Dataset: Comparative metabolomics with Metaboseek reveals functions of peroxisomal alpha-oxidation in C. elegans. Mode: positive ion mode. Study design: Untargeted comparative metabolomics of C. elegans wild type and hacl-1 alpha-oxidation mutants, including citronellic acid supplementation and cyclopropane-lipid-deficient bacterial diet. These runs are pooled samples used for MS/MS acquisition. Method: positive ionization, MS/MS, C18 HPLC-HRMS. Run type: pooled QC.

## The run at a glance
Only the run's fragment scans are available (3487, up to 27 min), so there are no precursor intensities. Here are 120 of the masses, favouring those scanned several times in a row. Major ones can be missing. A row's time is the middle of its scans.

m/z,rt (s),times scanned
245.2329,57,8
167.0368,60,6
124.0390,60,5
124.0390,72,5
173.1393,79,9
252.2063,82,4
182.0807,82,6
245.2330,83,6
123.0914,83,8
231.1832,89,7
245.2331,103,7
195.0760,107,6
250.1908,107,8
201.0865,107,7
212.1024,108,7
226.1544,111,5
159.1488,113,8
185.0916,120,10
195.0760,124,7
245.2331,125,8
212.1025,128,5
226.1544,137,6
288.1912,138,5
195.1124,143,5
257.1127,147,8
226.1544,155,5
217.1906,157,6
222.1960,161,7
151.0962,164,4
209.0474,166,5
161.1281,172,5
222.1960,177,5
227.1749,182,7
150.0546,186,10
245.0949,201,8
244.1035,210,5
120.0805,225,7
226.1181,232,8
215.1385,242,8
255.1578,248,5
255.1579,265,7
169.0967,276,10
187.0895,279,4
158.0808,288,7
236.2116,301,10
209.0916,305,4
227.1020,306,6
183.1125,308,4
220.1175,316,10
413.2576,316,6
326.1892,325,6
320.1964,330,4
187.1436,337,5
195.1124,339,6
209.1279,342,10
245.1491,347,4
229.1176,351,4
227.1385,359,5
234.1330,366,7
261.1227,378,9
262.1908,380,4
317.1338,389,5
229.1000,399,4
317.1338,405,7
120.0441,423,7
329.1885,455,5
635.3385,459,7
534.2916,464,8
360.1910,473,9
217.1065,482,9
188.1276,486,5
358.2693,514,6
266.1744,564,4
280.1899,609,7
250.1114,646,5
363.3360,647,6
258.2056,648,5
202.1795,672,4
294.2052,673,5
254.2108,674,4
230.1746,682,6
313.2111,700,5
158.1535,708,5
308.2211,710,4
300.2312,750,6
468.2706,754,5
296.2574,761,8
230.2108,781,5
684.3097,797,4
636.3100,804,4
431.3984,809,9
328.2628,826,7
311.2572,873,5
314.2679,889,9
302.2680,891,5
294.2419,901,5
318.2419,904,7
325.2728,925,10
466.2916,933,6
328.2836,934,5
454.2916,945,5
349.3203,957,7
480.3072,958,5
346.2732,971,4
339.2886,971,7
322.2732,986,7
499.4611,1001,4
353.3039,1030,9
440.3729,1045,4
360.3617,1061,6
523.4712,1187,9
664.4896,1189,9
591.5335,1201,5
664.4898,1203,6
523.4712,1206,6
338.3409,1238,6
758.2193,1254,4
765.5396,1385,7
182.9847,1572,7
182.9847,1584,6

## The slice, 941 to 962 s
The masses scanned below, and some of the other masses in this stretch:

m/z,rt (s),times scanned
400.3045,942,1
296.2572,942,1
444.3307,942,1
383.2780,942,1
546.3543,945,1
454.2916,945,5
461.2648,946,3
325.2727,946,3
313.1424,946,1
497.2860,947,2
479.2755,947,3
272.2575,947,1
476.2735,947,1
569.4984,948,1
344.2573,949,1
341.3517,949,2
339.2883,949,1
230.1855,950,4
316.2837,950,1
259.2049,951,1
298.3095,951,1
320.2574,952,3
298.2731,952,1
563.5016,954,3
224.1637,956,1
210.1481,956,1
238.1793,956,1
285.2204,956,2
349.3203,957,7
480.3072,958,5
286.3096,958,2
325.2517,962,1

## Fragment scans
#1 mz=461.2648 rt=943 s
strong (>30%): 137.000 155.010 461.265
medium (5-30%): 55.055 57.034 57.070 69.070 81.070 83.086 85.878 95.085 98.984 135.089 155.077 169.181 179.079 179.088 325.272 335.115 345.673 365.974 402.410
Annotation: Tentative composition C23H42O7P+. Another ion of the same compound would help confirm this.
Annotated peaks: 55.055 C4H7+; 57.034 C3H5O+; 57.070 C4H9+; 69.070 C5H9+; 81.070 C6H9+; 83.086 C6H11+; 95.085 C7H11+; 98.984 H4O4P+; 137.000 C3H6O4P+; 155.010 C3H8O5P+; 325.272 C20H37O3+; 461.265 C23H42O7P+ precursor

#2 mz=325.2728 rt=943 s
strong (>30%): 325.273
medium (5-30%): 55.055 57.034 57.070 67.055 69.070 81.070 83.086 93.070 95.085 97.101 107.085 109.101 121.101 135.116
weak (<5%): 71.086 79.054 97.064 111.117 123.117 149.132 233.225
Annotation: Likely formula C20H38O4 ([M+H-H2O]+, ion C20H37O3+). Class: Glycerolipids.
Annotated peaks: 55.055 C4H7+; 57.034 C3H5O+; 57.070 C4H9+; 67.055 C5H7+; 69.070 C5H9+; 71.086 C5H11+; 79.054 C6H7+; 81.070 C6H9+; 83.086 C6H11+; 93.070 C7H9+; 95.085 C7H11+; 97.064 C6H9O+; 97.101 C7H13+; 107.085 C8H11+; 109.101 C8H13+; 111.117 C8H15+; 121.101 C9H13+; 123.117 C9H15+; 135.116 C10H15+; 149.132 C11H17+; 233.225 C17H29+; 325.273 C20H37O3+ precursor

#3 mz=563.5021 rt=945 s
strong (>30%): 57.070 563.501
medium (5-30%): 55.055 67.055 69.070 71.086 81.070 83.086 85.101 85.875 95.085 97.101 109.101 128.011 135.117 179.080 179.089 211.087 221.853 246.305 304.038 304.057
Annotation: Tentative composition C36H67O4+. The call may need more than this one scan.
Annotated peaks: 55.055 C4H7+; 57.070 C4H9+; 67.055 C5H7+; 69.070 C5H9+; 71.086 C5H11+; 81.070 C6H9+; 83.086 C6H11+; 85.101 C6H13+; 95.085 C7H11+; 97.101 C7H13+; 109.101 C8H13+; 128.011 C5H4O4+•; 135.117 C10H15+; 563.501 C36H67O4+ precursor

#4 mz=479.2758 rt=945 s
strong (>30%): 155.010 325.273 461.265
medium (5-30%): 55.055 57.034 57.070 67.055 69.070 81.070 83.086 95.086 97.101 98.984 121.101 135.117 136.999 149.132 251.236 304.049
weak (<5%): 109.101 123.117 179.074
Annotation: The ion is C23H44O8P+. Class: Glycerophospholipids.
Annotated peaks: 55.055 C4H7+; 57.034 C3H5O+; 57.070 C4H9+; 67.055 C5H7+; 69.070 C5H9+; 81.070 C6H9+; 83.086 C6H11+; 95.086 C7H11+; 97.101 C7H13+; 98.984 H4O4P+; 109.101 C8H13+; 121.101 C9H13+; 123.117 C9H15+; 135.117 C10H15+; 136.999 C3H6O4P+; 149.132 C11H17+; 155.010 C3H8O5P+; 251.236 C17H31O+; 325.273 C20H37O3+; 461.265 C23H42O7P+

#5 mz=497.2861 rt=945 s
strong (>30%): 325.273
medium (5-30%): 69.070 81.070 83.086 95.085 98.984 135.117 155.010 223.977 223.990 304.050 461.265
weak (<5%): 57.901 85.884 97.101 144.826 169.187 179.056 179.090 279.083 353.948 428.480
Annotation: Likely formula C23H45O9P ([M+H]+, ion C23H46O9P+). Class: Glycerophospholipids.
Annotated peaks: 69.070 C5H9+; 81.070 C6H9+; 83.086 C6H11+; 95.085 C7H11+; 98.984 H4O4P+; 135.117 C10H15+; 155.010 C3H8O5P+; 179.090 C7H15O5+; 279.083 C7H20O9P+; 325.273 C20H37O3+; 461.265 C23H42O7P+

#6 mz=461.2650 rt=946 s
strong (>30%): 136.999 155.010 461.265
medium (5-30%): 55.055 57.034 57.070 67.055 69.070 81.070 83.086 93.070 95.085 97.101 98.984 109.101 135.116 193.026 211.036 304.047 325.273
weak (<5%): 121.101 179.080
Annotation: Appears at about the same time as scan 5, and together they fit one molecule, C23H45O9P, as [M+H]+ there and [M+H-2H2O]+ here. So this ion is probably C23H42O7P+.
Annotated peaks: 55.055 C4H7+; 57.034 C3H5O+; 57.070 C4H9+; 67.055 C5H7+; 69.070 C5H9+; 81.070 C6H9+; 83.086 C6H11+; 93.070 C7H9+; 95.085 C7H11+; 97.101 C7H13+; 98.984 H4O4P+; 109.101 C8H13+; 121.101 C9H13+; 135.116 C10H15+; 136.999 C3H6O4P+; 155.010 C3H8O5P+; 193.026 C6H10O5P+; 211.036 C6H12O6P+; 325.273 C20H37O3+; 461.265 C23H42O7P+ precursor

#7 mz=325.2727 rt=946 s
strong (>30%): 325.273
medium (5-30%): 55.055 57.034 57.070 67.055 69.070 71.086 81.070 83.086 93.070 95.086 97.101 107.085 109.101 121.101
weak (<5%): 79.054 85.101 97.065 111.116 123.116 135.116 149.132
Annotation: The ion is C20H37O3+. Class: Glycerolipids.
Annotated peaks: 55.055 C4H7+; 57.034 C3H5O+; 57.070 C4H9+; 67.055 C5H7+; 69.070 C5H9+; 71.086 C5H11+; 79.054 C6H7+; 81.070 C6H9+; 83.086 C6H11+; 85.101 C6H13+; 93.070 C7H9+; 95.086 C7H11+; 97.065 C6H9O+; 97.101 C7H13+; 107.085 C8H11+; 109.101 C8H13+; 111.116 C8H15+; 121.101 C9H13+; 123.116 C9H15+; 135.116 C10H15+; 149.132 C11H17+; 325.273 C20H37O3+ precursor

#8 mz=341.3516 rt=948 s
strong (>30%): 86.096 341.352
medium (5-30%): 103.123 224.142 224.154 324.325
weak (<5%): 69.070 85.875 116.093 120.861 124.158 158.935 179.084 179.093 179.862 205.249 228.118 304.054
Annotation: Likely formula C21H44N2O ([M+H]+, ion C21H45N2O+). A better scan would help confirm this.
Annotated peaks: 69.070 C5H9+; 86.096 C5H12N+; 103.123 C5H15N2+; 324.325 C21H42NO+; 341.352 C21H45N2O+ precursor

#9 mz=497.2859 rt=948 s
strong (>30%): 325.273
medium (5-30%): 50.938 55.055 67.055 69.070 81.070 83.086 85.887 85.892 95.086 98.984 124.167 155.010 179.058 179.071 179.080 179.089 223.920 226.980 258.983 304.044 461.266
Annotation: A weak lead: LPG 17:1, C23H45O9P, [M+H]+.
Annotated peaks: 55.055 C4H7+; 67.055 C5H7+; 69.070 C5H9+; 81.070 C6H9+; 83.086 C6H11+; 95.086 C7H11+; 98.984 H4O4P+; 155.010 C3H8O5P+; 179.071 C10H11O3+; 325.273 C20H37O3+; 461.266 C23H42O7P+

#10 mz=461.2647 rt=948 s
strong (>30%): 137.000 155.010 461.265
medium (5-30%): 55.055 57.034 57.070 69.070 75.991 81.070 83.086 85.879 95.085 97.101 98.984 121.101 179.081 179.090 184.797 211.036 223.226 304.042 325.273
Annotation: Comes out with scan 9, and together they fit one molecule, C23H45O9P, as [M+H]+ there and [M+H-2H2O]+ here. The ion is then C23H42O7P+.
Annotated peaks: 55.055 C4H7+; 57.034 C3H5O+; 57.070 C4H9+; 69.070 C5H9+; 81.070 C6H9+; 83.086 C6H11+; 95.085 C7H11+; 97.101 C7H13+; 98.984 H4O4P+; 121.101 C9H13+; 137.000 C3H6O4P+; 155.010 C3H8O5P+; 211.036 C6H12O6P+; 325.273 C20H37O3+; 461.265 C23H42O7P+ precursor

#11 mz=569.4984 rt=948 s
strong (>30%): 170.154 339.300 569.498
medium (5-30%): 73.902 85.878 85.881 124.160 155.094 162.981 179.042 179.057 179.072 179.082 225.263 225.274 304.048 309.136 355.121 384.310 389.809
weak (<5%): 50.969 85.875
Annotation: Small ions: 170.154 C10H20NO+. Tentative formulas, best first: C32H65N4O4+, score 0.20.

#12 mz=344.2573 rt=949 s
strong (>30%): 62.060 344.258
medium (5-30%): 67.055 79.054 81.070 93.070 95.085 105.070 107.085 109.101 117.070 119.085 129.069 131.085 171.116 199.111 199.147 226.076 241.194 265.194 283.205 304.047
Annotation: Level 3: NAE 20:6 | C22H33NO2 | [M+H]+.
Annotated peaks: 62.060 C2H8NO+; 67.055 C5H7+; 79.054 C6H7+; 81.070 C6H9+; 93.070 C7H9+; 95.085 C7H11+; 105.070 C8H9+; 107.085 C8H11+; 109.101 C8H13+; 117.070 C9H9+; 119.085 C9H11+; 129.069 C10H9+; 131.085 C10H11+; 171.116 C13H15+; 199.111 C14H15O+; 199.147 C15H19+; 241.194 C18H25+; 265.194 C20H25+; 283.205 C20H27O+; 344.258 C22H34NO2+ precursor

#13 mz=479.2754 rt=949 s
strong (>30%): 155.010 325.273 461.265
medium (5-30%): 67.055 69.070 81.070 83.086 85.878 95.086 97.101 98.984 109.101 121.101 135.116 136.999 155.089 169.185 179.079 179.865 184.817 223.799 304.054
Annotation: Appears at about the same time as scan 9, and the two masses fit one molecule, C23H45O9P, as [M+H]+ there and [M+H-H2O]+ here. That would make the ion C23H44O8P+.
Annotated peaks: 67.055 C5H7+; 69.070 C5H9+; 81.070 C6H9+; 83.086 C6H11+; 95.086 C7H11+; 97.101 C7H13+; 98.984 H4O4P+; 109.101 C8H13+; 121.101 C9H13+; 135.116 C10H15+; 136.999 C3H6O4P+; 155.010 C3H8O5P+; 325.273 C20H37O3+; 461.265 C23H42O7P+

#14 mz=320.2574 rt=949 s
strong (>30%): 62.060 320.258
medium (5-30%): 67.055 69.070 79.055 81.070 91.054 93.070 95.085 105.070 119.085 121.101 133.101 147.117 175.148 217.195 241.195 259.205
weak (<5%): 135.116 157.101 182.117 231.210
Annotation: [M+H]+ of NAE 18:4, C20H33NO2 (rule-based lipid annotation). The chain is known only by its carbons and double bonds.
Annotated peaks: 62.060 C2H8NO+; 67.055 C5H7+; 69.070 C5H9+; 79.055 C6H7+; 81.070 C6H9+; 91.054 C7H7+; 93.070 C7H9+; 95.085 C7H11+; 105.070 C8H9+; 119.085 C9H11+; 121.101 C9H13+; 133.101 C10H13+; 135.116 C10H15+; 147.117 C11H15+; 157.101 C12H13+; 175.148 C13H19+; 182.117 C10H16NO2+; 217.195 C16H25+; 231.210 C17H27+; 241.195 C18H25+; 259.205 C18H27O+; 320.258 C20H34NO2+ precursor

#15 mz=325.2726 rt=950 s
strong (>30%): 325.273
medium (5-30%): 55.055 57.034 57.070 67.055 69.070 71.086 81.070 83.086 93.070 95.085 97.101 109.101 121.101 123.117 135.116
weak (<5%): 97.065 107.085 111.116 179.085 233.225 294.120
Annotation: Likely formula C20H38O4 ([M+H-H2O]+, ion C20H37O3+). Class: Glycerolipids.
Annotated peaks: 55.055 C4H7+; 57.034 C3H5O+; 57.070 C4H9+; 67.055 C5H7+; 69.070 C5H9+; 71.086 C5H11+; 81.070 C6H9+; 83.086 C6H11+; 93.070 C7H9+; 95.085 C7H11+; 97.065 C6H9O+; 97.101 C7H13+; 107.085 C8H11+; 109.101 C8H13+; 111.116 C8H15+; 121.101 C9H13+; 123.117 C9H15+; 135.116 C10H15+; 233.225 C17H29+; 325.273 C20H37O3+ precursor

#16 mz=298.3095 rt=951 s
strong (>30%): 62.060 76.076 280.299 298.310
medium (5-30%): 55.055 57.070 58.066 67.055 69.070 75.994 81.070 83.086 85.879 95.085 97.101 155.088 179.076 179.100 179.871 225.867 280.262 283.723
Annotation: Likely formula C19H39NO ([M+H]+, ion C19H40NO+).
Annotated peaks: 55.055 C4H7+; 57.070 C4H9+; 58.066 C3H8N+; 62.060 C2H8NO+; 67.055 C5H7+; 69.070 C5H9+; 76.076 C3H10NO+; 81.070 C6H9+; 83.086 C6H11+; 95.085 C7H11+; 97.101 C7H13+; 280.299 C19H38N+; 298.310 C19H40NO+ precursor
Possible structures for C19H39NO [M+H]+ (probability): 2-(heptadec-1-enylamino)ethanol, CCCCCCCCCCCCCCCC=CNCCO 0.07; 3-(hexadec-1-enylamino)propan-1-ol, CCCCCCCCCCCCCCC=CNCCCO 0.06; not listed 0.87

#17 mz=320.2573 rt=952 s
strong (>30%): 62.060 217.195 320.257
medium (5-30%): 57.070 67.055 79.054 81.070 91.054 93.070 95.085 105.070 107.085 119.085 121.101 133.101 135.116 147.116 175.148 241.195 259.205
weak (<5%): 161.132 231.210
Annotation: N-acylethanolamine; NAE 18:4; C20H33NO2; [M+H]+. Double-bond position and branching are not determined.
Annotated peaks: 57.070 C4H9+; 62.060 C2H8NO+; 67.055 C5H7+; 79.054 C6H7+; 81.070 C6H9+; 91.054 C7H7+; 93.070 C7H9+; 95.085 C7H11+; 105.070 C8H9+; 107.085 C8H11+; 119.085 C9H11+; 121.101 C9H13+; 133.101 C10H13+; 135.116 C10H15+; 147.116 C11H15+; 161.132 C12H17+; 175.148 C13H19+; 217.195 C16H25+; 231.210 C17H27+; 241.195 C18H25+; 259.205 C18H27O+; 320.257 C20H34NO2+ precursor

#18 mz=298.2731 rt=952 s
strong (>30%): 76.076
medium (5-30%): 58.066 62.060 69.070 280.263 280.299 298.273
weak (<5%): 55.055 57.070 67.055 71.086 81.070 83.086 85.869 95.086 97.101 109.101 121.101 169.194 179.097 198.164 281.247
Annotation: Likely formula C18H35NO2 ([M+H]+, ion C18H36NO2+).
Annotated peaks: 58.066 C3H8N+; 62.060 C2H8NO+; 69.070 C5H9+; 76.076 C3H10NO+; 95.086 C7H11+; 280.263 C18H34NO+; 298.273 C18H36NO2+ precursor

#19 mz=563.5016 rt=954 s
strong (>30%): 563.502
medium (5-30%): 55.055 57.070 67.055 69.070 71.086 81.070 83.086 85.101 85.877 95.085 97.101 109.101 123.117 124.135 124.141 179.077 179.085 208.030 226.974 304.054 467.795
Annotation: Likely formula C36H68O5 ([M+H-H2O]+, ion C36H67O4+).
Annotated peaks: 55.055 C4H7+; 57.070 C4H9+; 67.055 C5H7+; 69.070 C5H9+; 71.086 C5H11+; 81.070 C6H9+; 83.086 C6H11+; 85.101 C6H13+; 95.085 C7H11+; 97.101 C7H13+; 109.101 C8H13+; 123.117 C9H15+; 563.502 C36H67O4+ precursor

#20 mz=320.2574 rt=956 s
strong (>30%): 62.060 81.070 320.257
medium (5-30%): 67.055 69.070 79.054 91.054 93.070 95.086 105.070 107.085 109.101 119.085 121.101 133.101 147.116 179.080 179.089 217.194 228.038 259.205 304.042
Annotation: N-acylethanolamine; NAE 18:4; C20H33NO2; [M+H]+.
Annotated peaks: 62.060 C2H8NO+; 67.055 C5H7+; 69.070 C5H9+; 79.054 C6H7+; 81.070 C6H9+; 91.054 C7H7+; 93.070 C7H9+; 95.086 C7H11+; 105.070 C8H9+; 107.085 C8H11+; 109.101 C8H13+; 119.085 C9H11+; 121.101 C9H13+; 133.101 C10H13+; 147.116 C11H15+; 217.194 C16H25+; 259.205 C18H27O+; 320.257 C20H34NO2+ precursor

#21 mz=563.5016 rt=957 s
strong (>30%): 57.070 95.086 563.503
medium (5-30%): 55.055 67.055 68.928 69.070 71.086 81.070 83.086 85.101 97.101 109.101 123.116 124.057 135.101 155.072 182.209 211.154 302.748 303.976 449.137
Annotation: Likely formula C36H68O5 ([M+H-H2O]+, ion C36H67O4+).
Annotated peaks: 55.055 C4H7+; 57.070 C4H9+; 67.055 C5H7+; 69.070 C5H9+; 71.086 C5H11+; 81.070 C6H9+; 83.086 C6H11+; 85.101 C6H13+; 95.086 C7H11+; 97.101 C7H13+; 109.101 C8H13+; 123.116 C9H15+; 135.101 C6H15O3+; 563.503 C36H67O4+ precursor

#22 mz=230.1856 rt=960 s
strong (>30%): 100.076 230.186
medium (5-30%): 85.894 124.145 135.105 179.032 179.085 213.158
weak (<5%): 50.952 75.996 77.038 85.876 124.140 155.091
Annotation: Tentative formulas, best first: C11H24N3O2+, score 0.70. If right, neutral C11H23N3O2, [M+H]+. If C11H24N3O2+: fragments: 100.076 C5H10NO+, 77.038 C6H5+.

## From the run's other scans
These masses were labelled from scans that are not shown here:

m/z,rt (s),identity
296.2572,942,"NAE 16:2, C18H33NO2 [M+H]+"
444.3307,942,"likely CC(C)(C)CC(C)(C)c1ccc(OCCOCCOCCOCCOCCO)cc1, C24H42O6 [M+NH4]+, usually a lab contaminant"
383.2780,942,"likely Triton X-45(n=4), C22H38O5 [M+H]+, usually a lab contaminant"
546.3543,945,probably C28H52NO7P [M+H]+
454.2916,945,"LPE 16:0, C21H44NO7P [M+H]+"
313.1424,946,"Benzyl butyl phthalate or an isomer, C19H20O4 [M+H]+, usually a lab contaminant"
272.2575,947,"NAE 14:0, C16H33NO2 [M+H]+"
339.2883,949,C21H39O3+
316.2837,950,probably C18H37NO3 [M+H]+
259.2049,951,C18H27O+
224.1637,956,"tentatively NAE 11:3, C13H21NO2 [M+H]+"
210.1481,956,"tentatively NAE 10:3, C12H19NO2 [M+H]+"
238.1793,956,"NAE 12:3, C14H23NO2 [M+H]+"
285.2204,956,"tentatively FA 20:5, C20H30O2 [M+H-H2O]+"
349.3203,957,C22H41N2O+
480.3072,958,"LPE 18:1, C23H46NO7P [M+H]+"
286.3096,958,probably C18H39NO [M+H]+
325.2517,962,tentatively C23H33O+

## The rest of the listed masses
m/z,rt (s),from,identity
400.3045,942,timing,"probably [M+NH4]+ of the molecule that gives 383.2780 (likely Triton X-45(n=4)), usually a lab contaminant"
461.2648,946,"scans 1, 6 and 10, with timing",probably [M+H-2H2O]+ of the molecule that gives 497.2860 (tentatively LPG 17:1)
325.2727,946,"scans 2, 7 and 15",probably C20H38O4 [M+H-H2O]+
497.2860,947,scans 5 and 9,"tentatively LPG 17:1, C23H45O9P [M+H]+"
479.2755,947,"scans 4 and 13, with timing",probably [M+H-H2O]+ of the molecule that gives 497.2860 (tentatively LPG 17:1)
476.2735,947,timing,probably [M+Na]+ of the molecule that gives 454.2916 (LPE 16:0)
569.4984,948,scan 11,unassigned
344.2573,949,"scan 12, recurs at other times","NAE 20:6, C22H33NO2 [M+H]+ (perhaps background, or a peak's tail)"
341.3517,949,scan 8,probably C21H44N2O [M+H]+
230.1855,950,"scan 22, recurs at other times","unassigned (perhaps background, or a peak's tail)"
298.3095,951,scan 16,probably C19H39NO [M+H]+
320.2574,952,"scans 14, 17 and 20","NAE 18:4, C20H33NO2 [M+H]+"
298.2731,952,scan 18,probably C18H35NO2 [M+H]+
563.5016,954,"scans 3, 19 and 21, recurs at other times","probably C36H68O5 [M+H-H2O]+ (perhaps background, or a peak's tail)"

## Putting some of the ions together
- At 942 s, 2 masses probably come from one molecule, likely Triton X-45(n=4) (C22H38O5), usually a lab contaminant: 383.2780 [M+H]+ and 400.3045 [M+NH4]+.
- At 945 s, 2 masses probably come from one molecule, LPE 16:0 (C21H44NO7P): 454.2916 [M+H]+ and 476.2735 [M+Na]+.
- At 947 s, 3 masses probably come from one molecule, tentatively LPG 17:1 (C23H45O9P): 497.2860 [M+H]+, 479.2755 [M+H-H2O]+ and 461.2648 [M+H-2H2O]+.